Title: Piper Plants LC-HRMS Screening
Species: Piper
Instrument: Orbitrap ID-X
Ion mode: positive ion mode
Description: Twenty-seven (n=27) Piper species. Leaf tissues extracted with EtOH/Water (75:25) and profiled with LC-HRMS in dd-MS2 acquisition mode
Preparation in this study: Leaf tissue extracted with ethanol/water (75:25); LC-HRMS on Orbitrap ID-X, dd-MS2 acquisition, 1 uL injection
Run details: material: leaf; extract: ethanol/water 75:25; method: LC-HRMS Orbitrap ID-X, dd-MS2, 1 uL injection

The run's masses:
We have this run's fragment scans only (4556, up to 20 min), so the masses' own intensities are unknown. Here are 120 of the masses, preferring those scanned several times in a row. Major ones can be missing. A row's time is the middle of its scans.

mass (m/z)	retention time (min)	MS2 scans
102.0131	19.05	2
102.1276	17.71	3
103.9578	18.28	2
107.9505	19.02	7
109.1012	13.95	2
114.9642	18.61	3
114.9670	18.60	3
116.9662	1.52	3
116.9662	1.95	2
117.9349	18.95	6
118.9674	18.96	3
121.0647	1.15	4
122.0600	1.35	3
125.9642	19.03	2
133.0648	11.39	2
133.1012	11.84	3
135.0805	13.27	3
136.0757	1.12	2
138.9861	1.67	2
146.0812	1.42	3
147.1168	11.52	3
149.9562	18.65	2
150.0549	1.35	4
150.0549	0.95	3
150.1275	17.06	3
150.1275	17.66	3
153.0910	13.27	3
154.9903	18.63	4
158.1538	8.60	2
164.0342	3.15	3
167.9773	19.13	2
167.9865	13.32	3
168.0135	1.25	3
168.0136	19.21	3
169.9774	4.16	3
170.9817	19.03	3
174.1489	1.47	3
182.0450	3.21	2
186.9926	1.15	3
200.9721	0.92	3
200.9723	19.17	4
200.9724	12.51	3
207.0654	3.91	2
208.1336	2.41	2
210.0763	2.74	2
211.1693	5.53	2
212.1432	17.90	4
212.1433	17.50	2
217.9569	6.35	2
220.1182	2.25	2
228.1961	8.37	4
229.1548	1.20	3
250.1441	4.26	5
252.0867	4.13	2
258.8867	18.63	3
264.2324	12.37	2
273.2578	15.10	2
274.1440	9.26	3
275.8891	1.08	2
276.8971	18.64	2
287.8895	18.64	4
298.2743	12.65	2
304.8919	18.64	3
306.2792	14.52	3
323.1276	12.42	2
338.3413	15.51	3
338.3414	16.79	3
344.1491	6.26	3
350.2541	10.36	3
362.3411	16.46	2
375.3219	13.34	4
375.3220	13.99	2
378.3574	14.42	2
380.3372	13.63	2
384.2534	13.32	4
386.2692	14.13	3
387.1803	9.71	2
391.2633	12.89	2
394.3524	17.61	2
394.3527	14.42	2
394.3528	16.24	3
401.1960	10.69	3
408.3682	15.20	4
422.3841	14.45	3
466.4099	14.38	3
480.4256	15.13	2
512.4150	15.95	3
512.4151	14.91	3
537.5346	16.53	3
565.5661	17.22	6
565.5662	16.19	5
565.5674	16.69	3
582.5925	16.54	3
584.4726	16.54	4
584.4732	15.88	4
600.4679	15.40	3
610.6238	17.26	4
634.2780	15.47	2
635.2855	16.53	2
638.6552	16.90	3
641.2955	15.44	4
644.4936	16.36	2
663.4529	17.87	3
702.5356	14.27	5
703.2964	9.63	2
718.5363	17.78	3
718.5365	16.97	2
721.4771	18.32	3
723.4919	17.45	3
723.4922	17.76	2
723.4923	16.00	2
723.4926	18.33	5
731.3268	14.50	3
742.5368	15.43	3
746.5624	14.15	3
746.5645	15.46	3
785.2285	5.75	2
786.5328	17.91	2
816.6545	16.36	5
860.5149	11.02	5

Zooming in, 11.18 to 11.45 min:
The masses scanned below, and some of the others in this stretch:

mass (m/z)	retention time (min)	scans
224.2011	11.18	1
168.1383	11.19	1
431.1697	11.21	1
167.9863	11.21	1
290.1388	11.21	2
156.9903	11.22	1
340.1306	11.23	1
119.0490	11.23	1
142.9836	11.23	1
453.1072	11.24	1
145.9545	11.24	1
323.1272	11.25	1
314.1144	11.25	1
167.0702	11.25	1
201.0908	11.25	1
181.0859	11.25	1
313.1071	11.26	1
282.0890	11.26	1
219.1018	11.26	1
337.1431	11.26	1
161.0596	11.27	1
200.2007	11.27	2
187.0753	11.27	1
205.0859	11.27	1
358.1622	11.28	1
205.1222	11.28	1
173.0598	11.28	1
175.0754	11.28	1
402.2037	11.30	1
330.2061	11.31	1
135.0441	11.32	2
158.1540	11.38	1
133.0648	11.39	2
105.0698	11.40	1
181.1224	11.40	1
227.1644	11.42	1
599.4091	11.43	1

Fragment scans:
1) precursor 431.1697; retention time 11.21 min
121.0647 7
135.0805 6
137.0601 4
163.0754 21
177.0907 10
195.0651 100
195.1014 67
Ion formula probably C23H27O8+.
Assigned peaks: 195.1014 = C11H15O3+; 195.0651 = C10H11O4+; 177.0907 = C11H13O2+; 163.0754 = C10H11O2+; 137.0601 = C8H9O2+; 135.0805 = C9H11O+; 121.0647 = C8H9O+

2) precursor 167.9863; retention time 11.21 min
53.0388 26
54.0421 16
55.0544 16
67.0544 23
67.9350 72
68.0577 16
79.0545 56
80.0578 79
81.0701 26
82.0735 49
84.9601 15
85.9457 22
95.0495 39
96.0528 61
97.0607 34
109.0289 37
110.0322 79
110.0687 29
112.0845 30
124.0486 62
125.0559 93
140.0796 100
Likely inorganic or metal-containing ion. This scan alone may not settle the call.

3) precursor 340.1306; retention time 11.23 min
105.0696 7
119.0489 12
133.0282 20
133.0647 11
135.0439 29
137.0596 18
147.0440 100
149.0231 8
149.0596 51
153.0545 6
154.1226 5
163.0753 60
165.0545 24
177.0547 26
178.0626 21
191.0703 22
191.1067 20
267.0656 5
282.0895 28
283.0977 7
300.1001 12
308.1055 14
Ion formula probably C17H23ClNO4+.
Assigned peaks: 300.1001 = C14H19ClNO4+ (loss of C3H4); 282.0895 = C14H17ClNO3+ (loss of C3H6O); 191.1067 = C12H15O2+; 191.0703 = C11H11O3+; 178.0626 = C7H13ClNO2+; 177.0547 = C10H9O3+; 165.0545 = C9H9O3+; 163.0753 = C10H11O2+; 154.1226 = C9H16NO+; 153.0545 = C8H9O3+; 149.0596 = C9H9O2+; 149.0231 = C8H5O3+; 147.0440 = C9H7O2+; 137.0596 = C8H9O2+; 135.0439 = C8H7O2+; 133.0647 = C9H9O+; 133.0282 = C8H5O2+; 119.0489 = C8H7O+; 105.0696 = C8H9+

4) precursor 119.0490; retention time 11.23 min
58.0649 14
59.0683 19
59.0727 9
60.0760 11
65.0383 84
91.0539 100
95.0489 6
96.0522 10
Ion formula C8H7O+; adduct and structure open.
Assigned peaks: 91.0539 = C7H7+ (loss of CO); 65.0383 = C5H5+ (loss of C3H2O)

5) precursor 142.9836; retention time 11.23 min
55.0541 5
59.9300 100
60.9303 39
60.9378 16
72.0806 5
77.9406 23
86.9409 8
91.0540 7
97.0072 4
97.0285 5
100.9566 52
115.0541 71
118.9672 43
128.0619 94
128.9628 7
No formula scored well. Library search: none.

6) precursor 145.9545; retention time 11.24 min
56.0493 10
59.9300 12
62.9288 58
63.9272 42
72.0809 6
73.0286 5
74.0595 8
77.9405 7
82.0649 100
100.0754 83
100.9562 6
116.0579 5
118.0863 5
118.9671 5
No formula scored well. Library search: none.

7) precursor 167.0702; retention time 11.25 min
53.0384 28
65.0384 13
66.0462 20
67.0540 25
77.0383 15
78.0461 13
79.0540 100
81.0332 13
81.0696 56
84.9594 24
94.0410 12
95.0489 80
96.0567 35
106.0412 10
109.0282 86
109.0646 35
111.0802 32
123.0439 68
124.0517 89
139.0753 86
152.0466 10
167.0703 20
Ion formula C9H11O3+; adduct and structure open.
Assigned peaks: 167.0703 = C9H11O3+ precursor; 152.0466 = C8H8O3+•; 139.0753 = C8H11O2+ (loss of CO); 124.0517 = C7H8O2+•; 123.0439 = C7H7O2+ (loss of C2H4O); 111.0802 = C7H11O+ (loss of C2O2); 109.0646 = C7H9O+ (loss of C2H2O2); 109.0282 = C6H5O2+ (loss of C3H6O); 95.0489 = C6H7O+ (loss of C3H4O2); 94.0410 = C6H6O+•; 81.0696 = C6H9+ (loss of C3H2O3); 81.0332 = C5H5O+ (loss of C4H6O2); 79.0540 = C6H7+ (loss of C3H4O3); 78.0461 = C6H6+•; 77.0383 = C6H5+ (loss of C3H6O3); 67.0540 = C5H7+; 65.0384 = C5H5+; 53.0384 = C4H5+

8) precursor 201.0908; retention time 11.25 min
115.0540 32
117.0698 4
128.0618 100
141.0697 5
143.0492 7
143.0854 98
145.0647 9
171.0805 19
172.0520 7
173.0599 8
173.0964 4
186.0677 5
Ion formula C13H13O2+; adduct and structure open.
Assigned peaks: 173.0964 = C12H13O+ (loss of CO); 173.0599 = C11H9O2+ (loss of C2H4); 171.0805 = C12H11O+ (loss of CH2O); 145.0647 = C10H9O+ (loss of C3H4O); 143.0854 = C11H11+ (loss of C2H2O2); 143.0492 = C10H7O+ (loss of C3H6O); 141.0697 = C11H9+ (loss of C2H4O2); 128.0618 = C10H8+•; 117.0698 = C9H9+ (loss of C4H4O2); 115.0540 = C9H7+ (loss of C4H6O2)

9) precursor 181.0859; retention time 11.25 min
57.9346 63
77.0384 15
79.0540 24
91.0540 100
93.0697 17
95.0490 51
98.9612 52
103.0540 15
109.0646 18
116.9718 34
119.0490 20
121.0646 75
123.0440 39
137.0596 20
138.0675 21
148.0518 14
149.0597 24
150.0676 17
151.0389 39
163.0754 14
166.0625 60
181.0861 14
Tentatively 3,4,5-Trimethoxybenzyl alcohol, COc1cc(CO)cc(OC)c1OC or a related isomer (C10H14O4, [M+H-H2O]+).
Candidates for C10H14O4 [M+H-H2O]+, with the chance of each: 3,4,5-Trimethoxybenzyl alcohol, COc1cc(CO)cc(OC)c1OC: 33%; none of these: 67%
Assigned peaks: 181.0861 = C10H13O3+ precursor; 166.0625 = C9H10O3+•; 163.0754 = C10H11O2+ (loss of H2O); 151.0389 = C8H7O3+ (loss of C2H6); 150.0676 = C9H10O2+•; 149.0597 = C9H9O2+ (loss of CH4O); 148.0518 = C9H8O2+•; 138.0675 = C8H10O2+•; 137.0596 = C8H9O2+ (loss of C2H4O); 123.0440 = C7H7O2+ (loss of C3H6O); 121.0646 = C8H9O+ (loss of C2H4O2); 119.0490 = C8H7O+ (loss of C2H6O2); 109.0646 = C7H9O+ (loss of C3H4O2); 103.0540 = C8H7+ (loss of C2H6O3); 95.0490 = C6H7O+ (loss of C4H6O2); 93.0697 = C7H9+ (loss of C3H4O3); 91.0540 = C7H7+ (loss of C3H6O3); 79.0540 = C6H7+; 77.0384 = C6H5+

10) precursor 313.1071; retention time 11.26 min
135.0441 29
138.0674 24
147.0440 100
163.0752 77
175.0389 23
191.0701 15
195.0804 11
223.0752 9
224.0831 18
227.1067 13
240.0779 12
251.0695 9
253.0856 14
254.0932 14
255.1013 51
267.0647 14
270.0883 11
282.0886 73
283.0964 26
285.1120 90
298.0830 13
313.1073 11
Ion formula C18H17O5+; adduct and structure open.
Assigned peaks: 313.1073 = C18H17O5+ precursor; 298.0830 = C17H14O5+•; 285.1120 = C17H17O4+ (loss of CO); 283.0964 = C17H15O4+ (loss of CH2O); 282.0886 = C17H14O4+•; 270.0883 = C16H14O4+•; 267.0647 = C16H11O4+ (loss of C2H6O); 255.1013 = C16H15O3+ (loss of C2H2O2); 254.0932 = C16H14O3+•; 253.0856 = C16H13O3+ (loss of C2H4O2); 251.0695 = C16H11O3+ (loss of C2H6O2); 240.0779 = C15H12O3+•; 227.1067 = C15H15O2+ (loss of C3H2O3); 224.0831 = C15H12O2+•; 223.0752 = C15H11O2+ (loss of C3H6O3); 195.0804 = C14H11O+; 191.0701 = C11H11O3+; 175.0389 = C10H7O3+; 163.0752 = C10H11O2+; 147.0440 = C9H7O2+; 138.0674 = C8H10O2+•; 135.0441 = C8H7O2+

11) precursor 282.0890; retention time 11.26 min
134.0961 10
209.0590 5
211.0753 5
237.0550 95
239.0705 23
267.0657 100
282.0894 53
By mass alone: 134.0961 C9H12N+. Ranked ion formulas (unconfirmed): C14H17ClNO3+, score 0.31. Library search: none.

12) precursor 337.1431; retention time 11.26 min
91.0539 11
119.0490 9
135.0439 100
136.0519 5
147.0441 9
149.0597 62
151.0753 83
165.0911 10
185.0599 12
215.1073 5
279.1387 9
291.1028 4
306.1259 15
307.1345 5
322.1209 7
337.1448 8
Ion formula C21H21O4+; adduct and structure open.
Assigned peaks: 337.1448 = C21H21O4+ precursor; 185.0599 = C12H9O2+; 165.0911 = C10H13O2+; 151.0753 = C9H11O2+; 149.0597 = C9H9O2+; 147.0441 = C9H7O2+; 135.0439 = C8H7O2+; 119.0490 = C8H7O+; 91.0539 = C7H7+

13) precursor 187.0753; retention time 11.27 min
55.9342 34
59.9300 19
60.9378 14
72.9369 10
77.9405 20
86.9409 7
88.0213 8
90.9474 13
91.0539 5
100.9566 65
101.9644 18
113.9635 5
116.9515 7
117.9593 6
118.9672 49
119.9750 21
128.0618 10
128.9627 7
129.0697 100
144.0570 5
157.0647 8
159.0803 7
Ion formula C12H11O2+; adduct and structure open. Some main peaks are unassigned, so the spectrum may be mixed.

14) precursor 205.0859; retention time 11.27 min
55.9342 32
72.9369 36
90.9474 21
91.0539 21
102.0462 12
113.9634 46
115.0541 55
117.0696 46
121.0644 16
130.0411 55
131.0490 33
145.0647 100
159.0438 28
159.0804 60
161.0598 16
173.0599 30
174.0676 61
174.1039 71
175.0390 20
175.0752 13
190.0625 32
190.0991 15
Ion formula C12H13O3+; adduct and structure open.
Candidates for C12H12O3 [M+H]+, with the chance of each: 6,8-dimethoxynaphthalen-1-ol, COc1cc(OC)c2c(O)cccc2c1: 18%; none of these: 82%
Assigned peaks: 190.0625 = C11H10O3+•; 175.0752 = C11H11O2+ (loss of CH2O); 175.0390 = C10H7O3+ (loss of C2H6); 174.0676 = C11H10O2+•; 173.0599 = C11H9O2+ (loss of CH4O); 161.0598 = C10H9O2+ (loss of C2H4O); 159.0804 = C11H11O+ (loss of CH2O2); 159.0438 = C10H7O2+ (loss of C2H6O); 145.0647 = C10H9O+ (loss of C2H4O2); 131.0490 = C9H7O+ (loss of C3H6O2); 130.0411 = C9H6O+•; 121.0644 = C8H9O+ (loss of C4H4O2); 117.0696 = C9H9+ (loss of C3H4O3); 115.0541 = C9H7+ (loss of C3H6O3); 102.0462 = C8H6+•; 91.0539 = C7H7+

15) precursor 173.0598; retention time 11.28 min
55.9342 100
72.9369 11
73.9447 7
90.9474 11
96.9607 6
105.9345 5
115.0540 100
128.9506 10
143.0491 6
Ion formula C11H9O2+; adduct and structure open. This scan alone may not settle the call. Some main peaks are unassigned, so the spectrum may be mixed.

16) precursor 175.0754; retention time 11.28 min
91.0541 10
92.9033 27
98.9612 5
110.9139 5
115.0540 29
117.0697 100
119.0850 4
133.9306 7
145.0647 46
Ion formula C11H11O2+; adduct and structure open.
Assigned peaks: 145.0647 = C10H9O+ (loss of CH2O); 119.0850 = C9H11+ (loss of C2O2); 117.0697 = C9H9+ (loss of C2H2O2); 115.0540 = C9H7+ (loss of C2H4O2); 91.0541 = C7H7+ (loss of C4H4O2)

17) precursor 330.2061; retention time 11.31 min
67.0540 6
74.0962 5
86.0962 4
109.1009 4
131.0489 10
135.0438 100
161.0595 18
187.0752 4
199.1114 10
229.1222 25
Ion formula C20H28NO3+; adduct and structure open. Likely class: Benzodioxoles.
Assigned peaks: 229.1222 = C15H17O2+; 199.1114 = C14H15O+; 187.0752 = C12H11O2+; 161.0595 = C10H9O2+; 135.0438 = C8H7O2+; 131.0489 = C9H7O+; 109.1009 = C8H13+; 86.0962 = C5H12N+; 74.0962 = C4H12N+; 67.0540 = C5H7+

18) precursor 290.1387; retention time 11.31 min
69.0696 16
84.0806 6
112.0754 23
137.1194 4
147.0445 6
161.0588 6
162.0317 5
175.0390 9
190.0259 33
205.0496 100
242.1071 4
Tentatively COc1cc2c(cc1C=CC(=O)N1CCCCC1)OCO2 or a related isomer (C16H19NO4, [M+H]+).
Candidates for C16H19NO4 [M+H]+, with the chance of each: COc1cc2c(cc1C=CC(=O)N1CCCCC1)OCO2: 40%; COc1cc(C=CC(=O)N2CCCCC2)cc2c1OCO2: 4%; none of these: 56%
Assigned peaks: 205.0496 = C11H9O4+ (loss of C5H11N); 190.0259 = C10H6O4+•; 175.0390 = C10H7O3+; 161.0588 = C10H9O2+; 147.0445 = C9H7O2+; 112.0754 = C6H10NO+; 84.0806 = C5H10N+; 69.0696 = C5H9+

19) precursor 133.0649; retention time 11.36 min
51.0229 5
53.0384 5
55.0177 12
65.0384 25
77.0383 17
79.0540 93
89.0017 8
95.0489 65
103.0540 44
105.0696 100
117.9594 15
Ion formula C9H9O+; adduct and structure open.
Assigned peaks: 105.0696 = C8H9+ (loss of CO); 103.0540 = C8H7+ (loss of CH2O); 95.0489 = C6H7O+ (loss of C3H2); 79.0540 = C6H7+ (loss of C3H2O); 77.0383 = C6H5+ (loss of C3H4O); 65.0384 = C5H5+ (loss of C4H4O); 55.0177 = C3H3O+ (loss of C6H6); 53.0384 = C4H5+ (loss of C5H4O); 51.0229 = C4H3+ (loss of C5H6O)

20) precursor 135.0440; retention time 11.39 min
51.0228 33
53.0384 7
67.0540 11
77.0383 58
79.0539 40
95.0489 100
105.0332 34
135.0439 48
Ion formula C8H7O2+; adduct and structure open.
Assigned peaks: 135.0439 = C8H7O2+ precursor; 105.0332 = C7H5O+ (loss of CH2O); 79.0539 = C6H7+ (loss of C2O2); 77.0383 = C6H5+ (loss of C2H2O2); 53.0384 = C4H5+ (loss of C4H2O2); 51.0228 = C4H3+ (loss of C4H4O2)

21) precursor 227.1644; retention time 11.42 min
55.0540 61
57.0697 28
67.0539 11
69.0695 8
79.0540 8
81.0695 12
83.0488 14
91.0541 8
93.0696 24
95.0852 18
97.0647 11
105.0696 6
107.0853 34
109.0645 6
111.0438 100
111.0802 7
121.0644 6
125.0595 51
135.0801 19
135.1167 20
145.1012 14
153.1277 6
Ion C13H23O3+, likely [M+H]+ of C13H22O3; structure open.
Assigned peaks: 153.1277 = C10H17O+ (loss of C3H6O2); 145.1012 = C11H13+; 135.1167 = C10H15+ (loss of C3H8O3); 125.0595 = C7H9O2+; 121.0644 = C8H9O+; 111.0802 = C7H11O+; 111.0438 = C6H7O2+; 109.0645 = C7H9O+; 107.0853 = C8H11+; 105.0696 = C8H9+; 97.0647 = C6H9O+; 95.0852 = C7H11+; 93.0696 = C7H9+; 91.0541 = C7H7+; 83.0488 = C5H7O+; 81.0695 = C6H9+; 79.0540 = C6H7+; 69.0695 = C5H9+; 67.0539 = C5H7+; 57.0697 = C4H9+; 55.0540 = C4H7+

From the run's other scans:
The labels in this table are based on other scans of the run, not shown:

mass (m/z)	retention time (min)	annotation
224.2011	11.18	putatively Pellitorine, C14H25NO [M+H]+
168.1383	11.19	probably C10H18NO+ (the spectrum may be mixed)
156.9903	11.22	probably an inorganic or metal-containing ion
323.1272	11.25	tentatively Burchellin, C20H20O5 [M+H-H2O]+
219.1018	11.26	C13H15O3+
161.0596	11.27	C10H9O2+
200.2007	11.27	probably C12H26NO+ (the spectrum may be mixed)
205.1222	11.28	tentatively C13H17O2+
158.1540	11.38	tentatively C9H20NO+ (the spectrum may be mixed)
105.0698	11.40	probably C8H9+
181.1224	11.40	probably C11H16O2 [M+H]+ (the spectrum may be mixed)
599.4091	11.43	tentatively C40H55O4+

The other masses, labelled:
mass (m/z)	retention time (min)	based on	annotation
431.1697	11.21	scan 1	tentatively C23H27O8+
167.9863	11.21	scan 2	probably an inorganic or metal-containing ion
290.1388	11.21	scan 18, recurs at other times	tentatively COc1cc2c(cc1C=CC(=O)N1CCCCC1)OCO2 or an isomer, C16H19NO4 [M+H]+ (perhaps background, or a peak's tail)
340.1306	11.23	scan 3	tentatively C17H23ClNO4+
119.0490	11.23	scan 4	C8H7O+
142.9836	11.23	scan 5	unassigned
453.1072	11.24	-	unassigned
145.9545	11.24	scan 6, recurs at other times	unassigned (perhaps background, or a peak's tail)
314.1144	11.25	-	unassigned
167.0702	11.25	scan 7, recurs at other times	C9H11O3+ (perhaps background, or a peak's tail)
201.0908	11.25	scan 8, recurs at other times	C13H13O2+ (perhaps background, or a peak's tail)
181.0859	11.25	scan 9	tentatively 3,4,5-Trimethoxybenzyl alcohol or an isomer, C10H14O4 [M+H-H2O]+
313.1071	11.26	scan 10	C18H17O5+
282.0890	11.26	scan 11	unassigned
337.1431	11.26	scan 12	C21H21O4+
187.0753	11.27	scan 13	probably C12H11O2+ (the spectrum may be mixed)
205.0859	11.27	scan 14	C12H13O3+
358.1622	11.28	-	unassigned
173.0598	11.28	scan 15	probably C11H9O2+ (the spectrum may be mixed)
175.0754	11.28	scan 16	C11H11O2+
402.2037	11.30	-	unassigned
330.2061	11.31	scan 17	C20H28NO3+
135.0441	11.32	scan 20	C8H7O2+
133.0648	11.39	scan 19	C9H9O+
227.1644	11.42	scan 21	probably C13H22O3 [M+H]+